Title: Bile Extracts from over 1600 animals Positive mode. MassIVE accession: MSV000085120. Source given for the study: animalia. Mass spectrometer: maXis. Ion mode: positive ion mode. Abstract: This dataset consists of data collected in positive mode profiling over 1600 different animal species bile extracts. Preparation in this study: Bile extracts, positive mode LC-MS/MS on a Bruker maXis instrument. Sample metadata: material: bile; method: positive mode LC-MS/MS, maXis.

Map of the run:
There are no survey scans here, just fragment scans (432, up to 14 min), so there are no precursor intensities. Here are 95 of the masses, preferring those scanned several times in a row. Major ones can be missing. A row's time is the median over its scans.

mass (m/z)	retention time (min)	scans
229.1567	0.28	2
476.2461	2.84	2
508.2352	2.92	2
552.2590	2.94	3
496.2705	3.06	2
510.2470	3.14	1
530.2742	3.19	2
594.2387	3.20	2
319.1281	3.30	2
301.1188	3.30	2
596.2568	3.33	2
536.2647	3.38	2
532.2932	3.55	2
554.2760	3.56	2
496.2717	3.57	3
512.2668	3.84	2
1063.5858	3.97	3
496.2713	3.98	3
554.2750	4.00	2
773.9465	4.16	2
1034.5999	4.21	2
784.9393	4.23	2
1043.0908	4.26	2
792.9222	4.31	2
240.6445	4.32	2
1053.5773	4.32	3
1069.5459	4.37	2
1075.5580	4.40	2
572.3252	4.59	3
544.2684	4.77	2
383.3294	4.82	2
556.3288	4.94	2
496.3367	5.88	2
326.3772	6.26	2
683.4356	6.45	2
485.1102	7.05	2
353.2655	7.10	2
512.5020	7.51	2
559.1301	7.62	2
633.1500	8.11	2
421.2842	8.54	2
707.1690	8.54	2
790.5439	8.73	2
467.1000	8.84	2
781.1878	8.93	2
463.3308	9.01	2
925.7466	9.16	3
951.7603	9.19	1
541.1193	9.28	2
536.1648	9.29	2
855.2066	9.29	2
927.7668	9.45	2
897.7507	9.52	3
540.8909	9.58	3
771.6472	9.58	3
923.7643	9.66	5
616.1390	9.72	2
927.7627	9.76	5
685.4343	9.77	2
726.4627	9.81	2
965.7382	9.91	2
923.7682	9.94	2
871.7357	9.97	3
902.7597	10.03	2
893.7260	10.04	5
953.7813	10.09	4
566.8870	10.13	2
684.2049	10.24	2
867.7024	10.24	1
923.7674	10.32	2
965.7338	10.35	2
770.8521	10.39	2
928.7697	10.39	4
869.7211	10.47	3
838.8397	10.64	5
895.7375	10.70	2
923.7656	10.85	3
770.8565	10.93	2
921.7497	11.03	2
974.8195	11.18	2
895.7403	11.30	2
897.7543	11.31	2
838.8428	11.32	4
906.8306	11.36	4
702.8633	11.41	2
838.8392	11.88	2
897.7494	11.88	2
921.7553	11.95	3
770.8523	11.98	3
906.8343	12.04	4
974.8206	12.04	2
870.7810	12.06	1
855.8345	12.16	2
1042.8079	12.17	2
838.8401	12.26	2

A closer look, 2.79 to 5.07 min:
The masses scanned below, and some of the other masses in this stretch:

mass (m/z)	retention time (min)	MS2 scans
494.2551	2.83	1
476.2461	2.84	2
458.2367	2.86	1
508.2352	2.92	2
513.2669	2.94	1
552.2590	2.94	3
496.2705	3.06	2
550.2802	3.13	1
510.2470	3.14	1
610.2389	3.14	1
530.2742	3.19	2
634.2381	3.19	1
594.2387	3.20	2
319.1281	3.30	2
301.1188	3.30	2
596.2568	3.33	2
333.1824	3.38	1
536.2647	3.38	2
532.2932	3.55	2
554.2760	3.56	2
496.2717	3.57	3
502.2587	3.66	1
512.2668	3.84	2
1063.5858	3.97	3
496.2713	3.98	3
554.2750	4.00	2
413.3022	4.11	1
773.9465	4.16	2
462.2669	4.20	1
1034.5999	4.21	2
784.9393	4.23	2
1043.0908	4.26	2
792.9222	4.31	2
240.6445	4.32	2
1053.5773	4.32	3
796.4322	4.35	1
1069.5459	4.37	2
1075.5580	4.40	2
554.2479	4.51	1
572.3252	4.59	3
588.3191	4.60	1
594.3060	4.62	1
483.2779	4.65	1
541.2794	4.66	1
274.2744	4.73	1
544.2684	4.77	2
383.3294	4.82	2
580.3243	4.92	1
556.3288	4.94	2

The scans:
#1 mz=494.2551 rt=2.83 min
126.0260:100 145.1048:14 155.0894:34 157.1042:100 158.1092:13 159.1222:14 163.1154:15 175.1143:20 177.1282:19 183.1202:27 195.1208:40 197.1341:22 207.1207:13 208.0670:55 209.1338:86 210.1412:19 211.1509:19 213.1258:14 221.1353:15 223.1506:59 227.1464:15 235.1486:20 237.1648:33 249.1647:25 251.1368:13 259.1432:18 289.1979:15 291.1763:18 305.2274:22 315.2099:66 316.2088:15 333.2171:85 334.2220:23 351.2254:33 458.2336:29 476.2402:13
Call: Composition C26H40NO6S+; not identified further. Class: Steroids and steroid derivatives.
Fragment ions: 458.2336: C26H36NO4S+ | 315.2099: C24H27+ | 291.1763: C18H27OS+ | 235.1486: C18H19+ | 227.1464: C13H23OS+ | 223.1506: C14H23S+ | 221.1353: C14H21S+ | 213.1258: C15H17O+ | 211.1509: C13H23S+ | 197.1341: C12H21S+ | 183.1202: C11H19S+ | 177.1282: C12H17O+ | 175.1143: C9H19OS+ | 163.1154: C8H19OS+ | 157.1042: C9H17S+ | 155.0894: C9H15S+ | 145.1048: C8H17S+

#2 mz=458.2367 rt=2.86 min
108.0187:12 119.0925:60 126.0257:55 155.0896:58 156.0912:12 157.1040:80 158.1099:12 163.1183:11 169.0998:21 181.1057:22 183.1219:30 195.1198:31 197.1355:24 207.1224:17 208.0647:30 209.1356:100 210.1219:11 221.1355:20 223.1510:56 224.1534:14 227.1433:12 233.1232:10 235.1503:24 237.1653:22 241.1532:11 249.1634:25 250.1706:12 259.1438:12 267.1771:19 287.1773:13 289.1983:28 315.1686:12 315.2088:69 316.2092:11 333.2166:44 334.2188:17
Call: Tentative composition C26H36NO4S+. Another ion of the same compound would help confirm this.
Fragment ions: 315.2088: C24H27+ | 289.1983: C19H29S+ | 287.1773: C22H23+ | 267.1771: C16H27OS+ | 249.1634: C19H21+ | 235.1503: C15H23S+ | 227.1433: C16H19O+ | 223.1510: C14H23S+ | 209.1356: C13H21S+ | 208.0647: C7H14NO4S+ | 197.1355: C12H21S+ | 195.1198: C12H19S+ | 181.1057: C11H17S+ | 169.0998: C13H13+ | 157.1040: C9H17S+ | 155.0896: C9H15S+

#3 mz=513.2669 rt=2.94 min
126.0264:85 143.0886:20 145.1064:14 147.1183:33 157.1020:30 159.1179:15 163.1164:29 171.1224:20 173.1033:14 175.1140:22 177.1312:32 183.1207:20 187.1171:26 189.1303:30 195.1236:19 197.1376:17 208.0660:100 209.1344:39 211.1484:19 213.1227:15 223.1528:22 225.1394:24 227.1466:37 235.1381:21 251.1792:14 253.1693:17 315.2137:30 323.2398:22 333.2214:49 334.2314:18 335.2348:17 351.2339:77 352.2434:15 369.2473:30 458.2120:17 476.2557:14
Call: Tentative composition C26H42NO7S+. The selected precursor is its M+1 isotope peak.

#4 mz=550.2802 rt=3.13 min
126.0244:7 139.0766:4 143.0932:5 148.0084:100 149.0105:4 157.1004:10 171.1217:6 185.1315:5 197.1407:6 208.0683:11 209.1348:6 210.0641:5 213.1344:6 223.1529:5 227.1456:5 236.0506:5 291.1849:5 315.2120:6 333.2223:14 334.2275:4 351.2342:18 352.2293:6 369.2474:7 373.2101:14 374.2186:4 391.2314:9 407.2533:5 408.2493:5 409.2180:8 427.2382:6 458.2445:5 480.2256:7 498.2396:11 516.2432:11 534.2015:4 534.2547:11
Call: Tentative composition C26H46NO9S+. The selected precursor is its M+2 isotope peak.

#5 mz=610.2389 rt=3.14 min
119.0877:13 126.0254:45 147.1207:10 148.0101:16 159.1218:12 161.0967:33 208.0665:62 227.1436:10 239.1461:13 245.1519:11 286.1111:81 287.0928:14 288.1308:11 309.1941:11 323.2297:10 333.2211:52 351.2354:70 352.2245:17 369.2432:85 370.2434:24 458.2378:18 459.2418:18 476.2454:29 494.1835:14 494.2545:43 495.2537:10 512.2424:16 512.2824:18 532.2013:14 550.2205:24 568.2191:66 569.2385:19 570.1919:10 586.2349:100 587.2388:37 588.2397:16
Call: Tentative composition C26H44NO11S2+. Class: Steroids and steroid derivatives. A better scan would help confirm this.
Fragment ions: 568.2191: C24H42NO10S2+ | 532.2013: C24H38NO8S2+ | 512.2824: C26H42NO9+ | 495.2537: C26H39O9+ | 288.1308: C9H22NO9+ | 245.1519: C16H21O2+ | 239.1461: C14H23OS+ | 227.1436: C16H19O+ | 161.0967: C11H13O+ | 147.1207: C8H19S+ | 119.0877: C6H15S+

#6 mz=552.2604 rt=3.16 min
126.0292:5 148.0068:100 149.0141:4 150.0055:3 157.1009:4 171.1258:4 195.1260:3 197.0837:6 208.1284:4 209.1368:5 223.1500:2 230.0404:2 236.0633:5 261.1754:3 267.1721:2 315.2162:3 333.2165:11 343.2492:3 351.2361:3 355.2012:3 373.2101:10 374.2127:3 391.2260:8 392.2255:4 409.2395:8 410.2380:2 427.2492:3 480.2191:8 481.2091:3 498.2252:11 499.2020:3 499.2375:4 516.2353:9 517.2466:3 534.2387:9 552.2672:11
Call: Ion C26H43NNaO8S+, likely [M+Na]+ of C26H43NO8S; structure open. Class: Steroids and steroid derivatives.
Possible structures for C26H43NO8S [M+Na]+ (probability): CC(CCC(=O)NCCS(=O)(=O)O)C1CCC2C3C(=O)C(O)C4CC(O)CCC4(C)C3CC(O)C12C (in silico) (0.12) | something else (0.88)
Fragment ions: 197.0837: C7H17O4S+ | 157.1009: C12H13+ | 148.0068: C4H6NO3S+

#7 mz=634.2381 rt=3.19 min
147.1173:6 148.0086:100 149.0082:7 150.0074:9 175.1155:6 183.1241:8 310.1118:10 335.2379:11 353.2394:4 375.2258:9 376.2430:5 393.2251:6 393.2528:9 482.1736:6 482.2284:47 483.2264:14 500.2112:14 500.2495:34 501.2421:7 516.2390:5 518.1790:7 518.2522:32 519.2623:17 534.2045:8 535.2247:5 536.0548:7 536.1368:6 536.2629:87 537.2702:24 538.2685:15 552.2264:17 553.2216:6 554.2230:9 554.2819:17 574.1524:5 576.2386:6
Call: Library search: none. Formula: undetermined. Precursor loses SO3 to 554.2819, H3PO4 to 536.2629. Small ions: 147.1173 C11H15+.

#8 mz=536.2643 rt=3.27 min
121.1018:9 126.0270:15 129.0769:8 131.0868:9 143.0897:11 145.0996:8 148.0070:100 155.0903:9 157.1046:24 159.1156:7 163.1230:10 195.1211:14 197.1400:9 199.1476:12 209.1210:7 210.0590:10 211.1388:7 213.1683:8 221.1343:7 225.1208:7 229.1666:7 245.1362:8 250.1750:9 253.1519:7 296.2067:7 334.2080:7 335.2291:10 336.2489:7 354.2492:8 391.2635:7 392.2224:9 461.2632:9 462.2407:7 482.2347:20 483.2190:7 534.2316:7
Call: Ion C26H43NNaO7S+, likely [M+Na]+ of C26H43NO7S; structure open. Class: Steroids and steroid derivatives. A better scan would help confirm this.
Possible structures for C26H43NO7S [M+Na]+ (probability): 7-oxo-taurodeoxycholate, CC(CCC(=O)NCCS(=O)(=O)O)C1CCC2C3C(=O)CC4CC(O)CCC4(C)C3CC(O)C12C (0.20) | something else (0.80)
Fragment ions: 354.2492: C16H36NO7+ | 336.2489: C18H35NNaO3+ | 213.1683: C13H25S+ | 209.1210: C9H21O3S+ | 199.1476: C15H19+ | 157.1046: C9H17S+ | 148.0070: C4H6NO3S+ | 143.0897: C8H15S+ | 131.0868: C10H11+ | 121.1018: C9H13+

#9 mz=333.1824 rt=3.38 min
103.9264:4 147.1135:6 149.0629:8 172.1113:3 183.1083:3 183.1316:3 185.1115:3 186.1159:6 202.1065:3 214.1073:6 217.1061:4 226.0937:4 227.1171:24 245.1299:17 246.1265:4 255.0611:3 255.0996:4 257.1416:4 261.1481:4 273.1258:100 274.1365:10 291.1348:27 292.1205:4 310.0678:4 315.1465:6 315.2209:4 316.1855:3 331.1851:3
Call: Ion C18H25N2O4+, likely [M+H]+ of C18H24N2O4; structure open.

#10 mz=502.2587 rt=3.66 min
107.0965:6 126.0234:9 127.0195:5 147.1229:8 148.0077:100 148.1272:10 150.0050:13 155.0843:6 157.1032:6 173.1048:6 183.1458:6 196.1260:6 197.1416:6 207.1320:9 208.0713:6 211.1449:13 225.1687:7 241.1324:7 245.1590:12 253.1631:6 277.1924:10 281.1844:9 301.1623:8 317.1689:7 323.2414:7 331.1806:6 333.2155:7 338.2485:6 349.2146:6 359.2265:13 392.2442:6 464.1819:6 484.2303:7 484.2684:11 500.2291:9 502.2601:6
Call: Composition C26H41NNaO5S+; not identified further. Another ion of the same compound would help confirm this.

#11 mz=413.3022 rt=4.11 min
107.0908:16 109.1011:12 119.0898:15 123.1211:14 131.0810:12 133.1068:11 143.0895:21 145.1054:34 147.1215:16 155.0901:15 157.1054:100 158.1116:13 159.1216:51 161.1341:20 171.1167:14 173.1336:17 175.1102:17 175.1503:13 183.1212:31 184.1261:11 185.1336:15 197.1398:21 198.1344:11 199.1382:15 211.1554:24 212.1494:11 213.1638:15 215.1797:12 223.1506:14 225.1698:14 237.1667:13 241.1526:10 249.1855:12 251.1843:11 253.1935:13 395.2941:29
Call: Tentative composition C27H41O3+. Some main peaks are unassigned, so the spectrum may be mixed.

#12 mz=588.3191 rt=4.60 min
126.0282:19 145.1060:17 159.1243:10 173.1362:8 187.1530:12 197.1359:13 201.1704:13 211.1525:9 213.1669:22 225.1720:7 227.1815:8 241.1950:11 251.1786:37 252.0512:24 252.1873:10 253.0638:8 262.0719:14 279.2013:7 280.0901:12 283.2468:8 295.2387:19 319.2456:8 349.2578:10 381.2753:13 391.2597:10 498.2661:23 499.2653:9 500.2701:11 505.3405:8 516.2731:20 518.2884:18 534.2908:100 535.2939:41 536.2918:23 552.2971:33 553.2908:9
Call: Tentative composition C29H50NO9S+. Class: Steroids and steroid derivatives.
Fragment ions: 552.2971: C29H46NO7S+ | 536.2918: C25H46NO9S+ | 534.2908: C29H44NO6S+ | 500.2701: C25H42NO7S+ | 391.2597: C27H35O2+ | 381.2753: C26H37O2+ | 295.2387: C22H31+ | 283.2468: C18H35S+ | 251.1786: C19H23+ | 241.1950: C18H25+ | 227.1815: C14H27S+ | 213.1669: C13H25S+ | 211.1525: C13H23S+ | 197.1359: C12H21S+ | 187.1530: C11H23S+ | 173.1362: C10H21S+

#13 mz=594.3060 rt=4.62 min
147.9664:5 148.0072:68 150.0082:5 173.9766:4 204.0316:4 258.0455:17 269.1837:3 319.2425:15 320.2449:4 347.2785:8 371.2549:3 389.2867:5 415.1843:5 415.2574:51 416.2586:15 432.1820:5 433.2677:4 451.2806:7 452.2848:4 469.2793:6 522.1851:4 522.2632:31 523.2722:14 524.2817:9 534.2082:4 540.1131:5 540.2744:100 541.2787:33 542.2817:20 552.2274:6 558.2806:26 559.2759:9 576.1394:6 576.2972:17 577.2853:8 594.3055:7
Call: Ion C29H49NNaO8S+, likely [M+Na]+ of C29H49NO8S; structure open. Class: Steroids and steroid derivatives. A better scan would help confirm this.
Possible structures for C29H49NO8S [M+Na]+ (probability): CC(C(=O)CCC(C)C1CCC2C3C(O)CC4CC(O)CCC4(C)C3CC(O)C12C)C(=O)NCCS(=O)(=O)O (in silico) (0.10) | something else (0.90)
Fragment ions: 594.3055: C29H49NNaO8S+ (precursor) | 576.2972: C29H47NNaO7S+ | 452.2848: C25H42NO4S+ | 432.1820: C21H31NNaO5S+ | 148.0072: C4H6NO3S+ | 147.9664: CH3NNaO4S+

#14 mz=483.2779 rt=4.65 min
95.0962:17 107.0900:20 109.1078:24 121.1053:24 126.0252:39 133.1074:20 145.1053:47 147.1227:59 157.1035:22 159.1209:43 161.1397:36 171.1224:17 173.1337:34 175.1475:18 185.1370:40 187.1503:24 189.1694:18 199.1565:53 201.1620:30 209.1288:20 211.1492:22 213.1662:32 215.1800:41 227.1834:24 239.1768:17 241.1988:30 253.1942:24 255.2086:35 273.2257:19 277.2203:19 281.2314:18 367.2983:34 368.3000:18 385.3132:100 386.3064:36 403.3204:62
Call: Ion C26H43O6S+, likely [M+H-2H2O]+ of C26H46O8S; structure open. Class: Steroids and steroid derivatives. A better scan would help confirm this.
Fragment ions: 403.3204: C26H43O3+ | 385.3132: C26H41O2+ | 281.2314: C18H33S+ | 277.2203: C15H33O2S+ | 273.2257: C16H33OS+ | 255.2086: C19H27+ | 253.1942: C19H25+ | 241.1988: C15H29S+ | 239.1768: C18H23+ | 227.1834: C14H27S+ | 215.1800: C16H23+ | 213.1662: C13H25S+ | 201.1620: C15H21+ | 187.1503: C11H23S+ | 185.1370: C11H21S+ | 175.1475: C13H19+ | 173.1337: C13H17+ | 159.1209: C9H19S+ | 157.1035: C9H17S+ | 145.1053: C8H17S+

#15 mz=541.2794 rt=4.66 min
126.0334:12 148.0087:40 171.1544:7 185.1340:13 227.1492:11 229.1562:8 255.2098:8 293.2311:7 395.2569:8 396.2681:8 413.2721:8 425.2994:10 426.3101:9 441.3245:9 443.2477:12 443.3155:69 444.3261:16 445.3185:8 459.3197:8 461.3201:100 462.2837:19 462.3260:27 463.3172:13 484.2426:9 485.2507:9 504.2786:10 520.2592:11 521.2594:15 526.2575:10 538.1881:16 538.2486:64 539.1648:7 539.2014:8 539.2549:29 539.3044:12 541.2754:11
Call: Ion C26H46NaO8S+, likely [M+Na]+ of C26H46O8S; structure open. Some main peaks are unassigned, so the spectrum may be mixed.

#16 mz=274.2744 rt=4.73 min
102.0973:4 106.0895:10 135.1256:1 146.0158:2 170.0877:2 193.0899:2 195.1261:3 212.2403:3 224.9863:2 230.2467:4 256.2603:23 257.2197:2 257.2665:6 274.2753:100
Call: Composition C16H36NO2+; not identified further. A better scan would help confirm this.

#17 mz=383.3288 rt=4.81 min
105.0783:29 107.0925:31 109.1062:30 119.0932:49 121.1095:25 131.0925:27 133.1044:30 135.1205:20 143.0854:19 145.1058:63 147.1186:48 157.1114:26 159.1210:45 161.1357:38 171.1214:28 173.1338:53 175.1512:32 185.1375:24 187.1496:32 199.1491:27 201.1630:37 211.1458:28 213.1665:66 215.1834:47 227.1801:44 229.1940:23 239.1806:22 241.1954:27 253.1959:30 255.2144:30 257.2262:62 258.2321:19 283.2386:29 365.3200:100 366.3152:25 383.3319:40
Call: Composition C27H43O+; not identified further. Some main peaks are unassigned, so the spectrum may be mixed.

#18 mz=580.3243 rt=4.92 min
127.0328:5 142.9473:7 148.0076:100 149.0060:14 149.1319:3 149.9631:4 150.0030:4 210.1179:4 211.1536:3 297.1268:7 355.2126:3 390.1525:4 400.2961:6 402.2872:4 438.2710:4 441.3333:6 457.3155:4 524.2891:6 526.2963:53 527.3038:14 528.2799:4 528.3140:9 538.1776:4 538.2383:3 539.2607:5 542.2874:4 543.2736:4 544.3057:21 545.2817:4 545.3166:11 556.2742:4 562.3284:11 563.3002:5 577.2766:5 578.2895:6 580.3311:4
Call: Ion C29H51NNaO7S+, likely [M+Na]+ of C29H51NO7S; structure open. Class: Steroids and steroid derivatives.
Possible structures for C29H51NO7S [M+Na]+ (probability): CC(CCCC(C)C1CCC2C3C(O)CC4CC(O)CC(O)C4(C)C3CCC12C)C(=O)NCCS(=O)(=O)O (0.05) | CC(CCCC(C)C1CCC2C3C(O)CC4CC(O)CCC4(C)C3CC(O)C12C)C(=O)NCCS(=O)(=O)O (0.05) | something else (0.90)
Fragment ions: 580.3311: C29H51NNaO7S+ (precursor) | 563.3002: C29H48NaO7S+ | 150.0030: C3H4NO6+ | 148.0076: C4H6NO3S+

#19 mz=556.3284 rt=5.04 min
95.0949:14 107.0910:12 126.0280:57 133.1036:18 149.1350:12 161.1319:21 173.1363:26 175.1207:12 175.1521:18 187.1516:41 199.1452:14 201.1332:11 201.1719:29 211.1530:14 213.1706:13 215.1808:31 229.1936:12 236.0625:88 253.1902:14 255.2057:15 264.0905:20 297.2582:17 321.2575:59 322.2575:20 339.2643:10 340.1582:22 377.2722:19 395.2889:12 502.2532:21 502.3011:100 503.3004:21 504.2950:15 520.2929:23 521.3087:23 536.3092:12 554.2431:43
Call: Tentative composition C29H50NO7S+. Class: Steroids and steroid derivatives.
Fragment ions: 504.2950: C25H46NO7S+ | 503.3004: C26H47O7S+ | 502.3011: C29H44NO4S+ | 377.2722: C20H41O4S+ | 340.1582: C17H26NO4S+ | 321.2575: C21H37S+ | 264.0905: C10H18NO5S+ | 229.1936: C17H25+ | 211.1530: C13H23S+ | 187.1516: C11H23S+ | 175.1521: C10H23S+ | 173.1363: C10H21S+ | 161.1319: C12H17+ | 133.1036: C7H17S+

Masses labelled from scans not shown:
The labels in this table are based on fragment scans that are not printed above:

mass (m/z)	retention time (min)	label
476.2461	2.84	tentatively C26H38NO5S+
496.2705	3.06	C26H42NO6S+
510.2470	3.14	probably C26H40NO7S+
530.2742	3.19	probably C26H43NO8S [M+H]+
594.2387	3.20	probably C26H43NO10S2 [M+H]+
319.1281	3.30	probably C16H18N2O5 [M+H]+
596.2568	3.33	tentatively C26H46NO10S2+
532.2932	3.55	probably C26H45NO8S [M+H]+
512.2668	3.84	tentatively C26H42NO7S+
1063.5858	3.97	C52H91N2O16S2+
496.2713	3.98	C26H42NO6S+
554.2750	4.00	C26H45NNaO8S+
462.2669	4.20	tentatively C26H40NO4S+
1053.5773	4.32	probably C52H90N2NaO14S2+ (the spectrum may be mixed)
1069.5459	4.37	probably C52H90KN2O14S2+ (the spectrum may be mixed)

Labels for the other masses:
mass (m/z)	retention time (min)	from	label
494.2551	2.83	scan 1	C26H40NO6S+
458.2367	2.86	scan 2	tentatively C26H36NO4S+
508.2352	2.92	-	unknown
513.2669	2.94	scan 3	perhaps an isotope peak of C26H42NO7S+
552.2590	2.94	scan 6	probably C26H43NO8S [M+Na]+
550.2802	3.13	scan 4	perhaps an isotope peak of C26H46NO9S+
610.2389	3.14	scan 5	tentatively C26H44NO11S2+
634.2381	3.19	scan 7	unknown
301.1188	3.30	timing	probably [M+H-H2O]+ of the molecule that gives 319.1281 (C16H18N2O5)
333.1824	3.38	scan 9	probably C18H24N2O4 [M+H]+
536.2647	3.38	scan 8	probably C26H43NO7S [M+Na]+
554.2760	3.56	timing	probably [M+Na]+ of the molecule that gives 532.2932 (C26H45NO8S)
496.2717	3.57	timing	probably [M+H-2H2O]+ of the molecule that gives 532.2932 (C26H45NO8S)
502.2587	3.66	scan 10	probably C26H41NNaO5S+
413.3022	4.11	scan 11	tentatively C27H41O3+ (the spectrum may be mixed)
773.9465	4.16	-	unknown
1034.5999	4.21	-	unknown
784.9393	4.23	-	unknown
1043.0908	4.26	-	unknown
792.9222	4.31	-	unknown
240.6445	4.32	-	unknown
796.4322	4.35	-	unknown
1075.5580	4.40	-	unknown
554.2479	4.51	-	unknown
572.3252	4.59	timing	probably [M+H]+ of the molecule that gives 594.3060 (C29H49NO8S)
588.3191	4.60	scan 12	tentatively C29H50NO9S+
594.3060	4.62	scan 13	probably C29H49NO8S [M+Na]+
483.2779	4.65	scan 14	probably C26H46O8S [M+H-2H2O]+
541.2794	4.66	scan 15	probably C26H46O8S [M+Na]+ (the spectrum may be mixed)
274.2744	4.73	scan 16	probably C16H36NO2+
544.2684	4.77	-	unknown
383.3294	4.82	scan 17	probably C27H43O+ (the spectrum may be mixed)
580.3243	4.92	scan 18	probably C29H51NO7S [M+Na]+
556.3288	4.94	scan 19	tentatively C29H50NO7S+

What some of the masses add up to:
- At 3.30 min, 2 masses probably come from one molecule, C16H18N2O5: 319.1281 [M+H]+ and 301.1188 [M+H-H2O]+.
- At 3.55 min, 3 masses probably come from one molecule, C26H45NO8S: 532.2932 [M+H]+, 554.2760 [M+Na]+ and 496.2717 [M+H-2H2O]+.
- At 4.62 min, 2 masses probably come from one molecule, C29H49NO8S: 594.3060 [M+Na]+ and 572.3252 [M+H]+.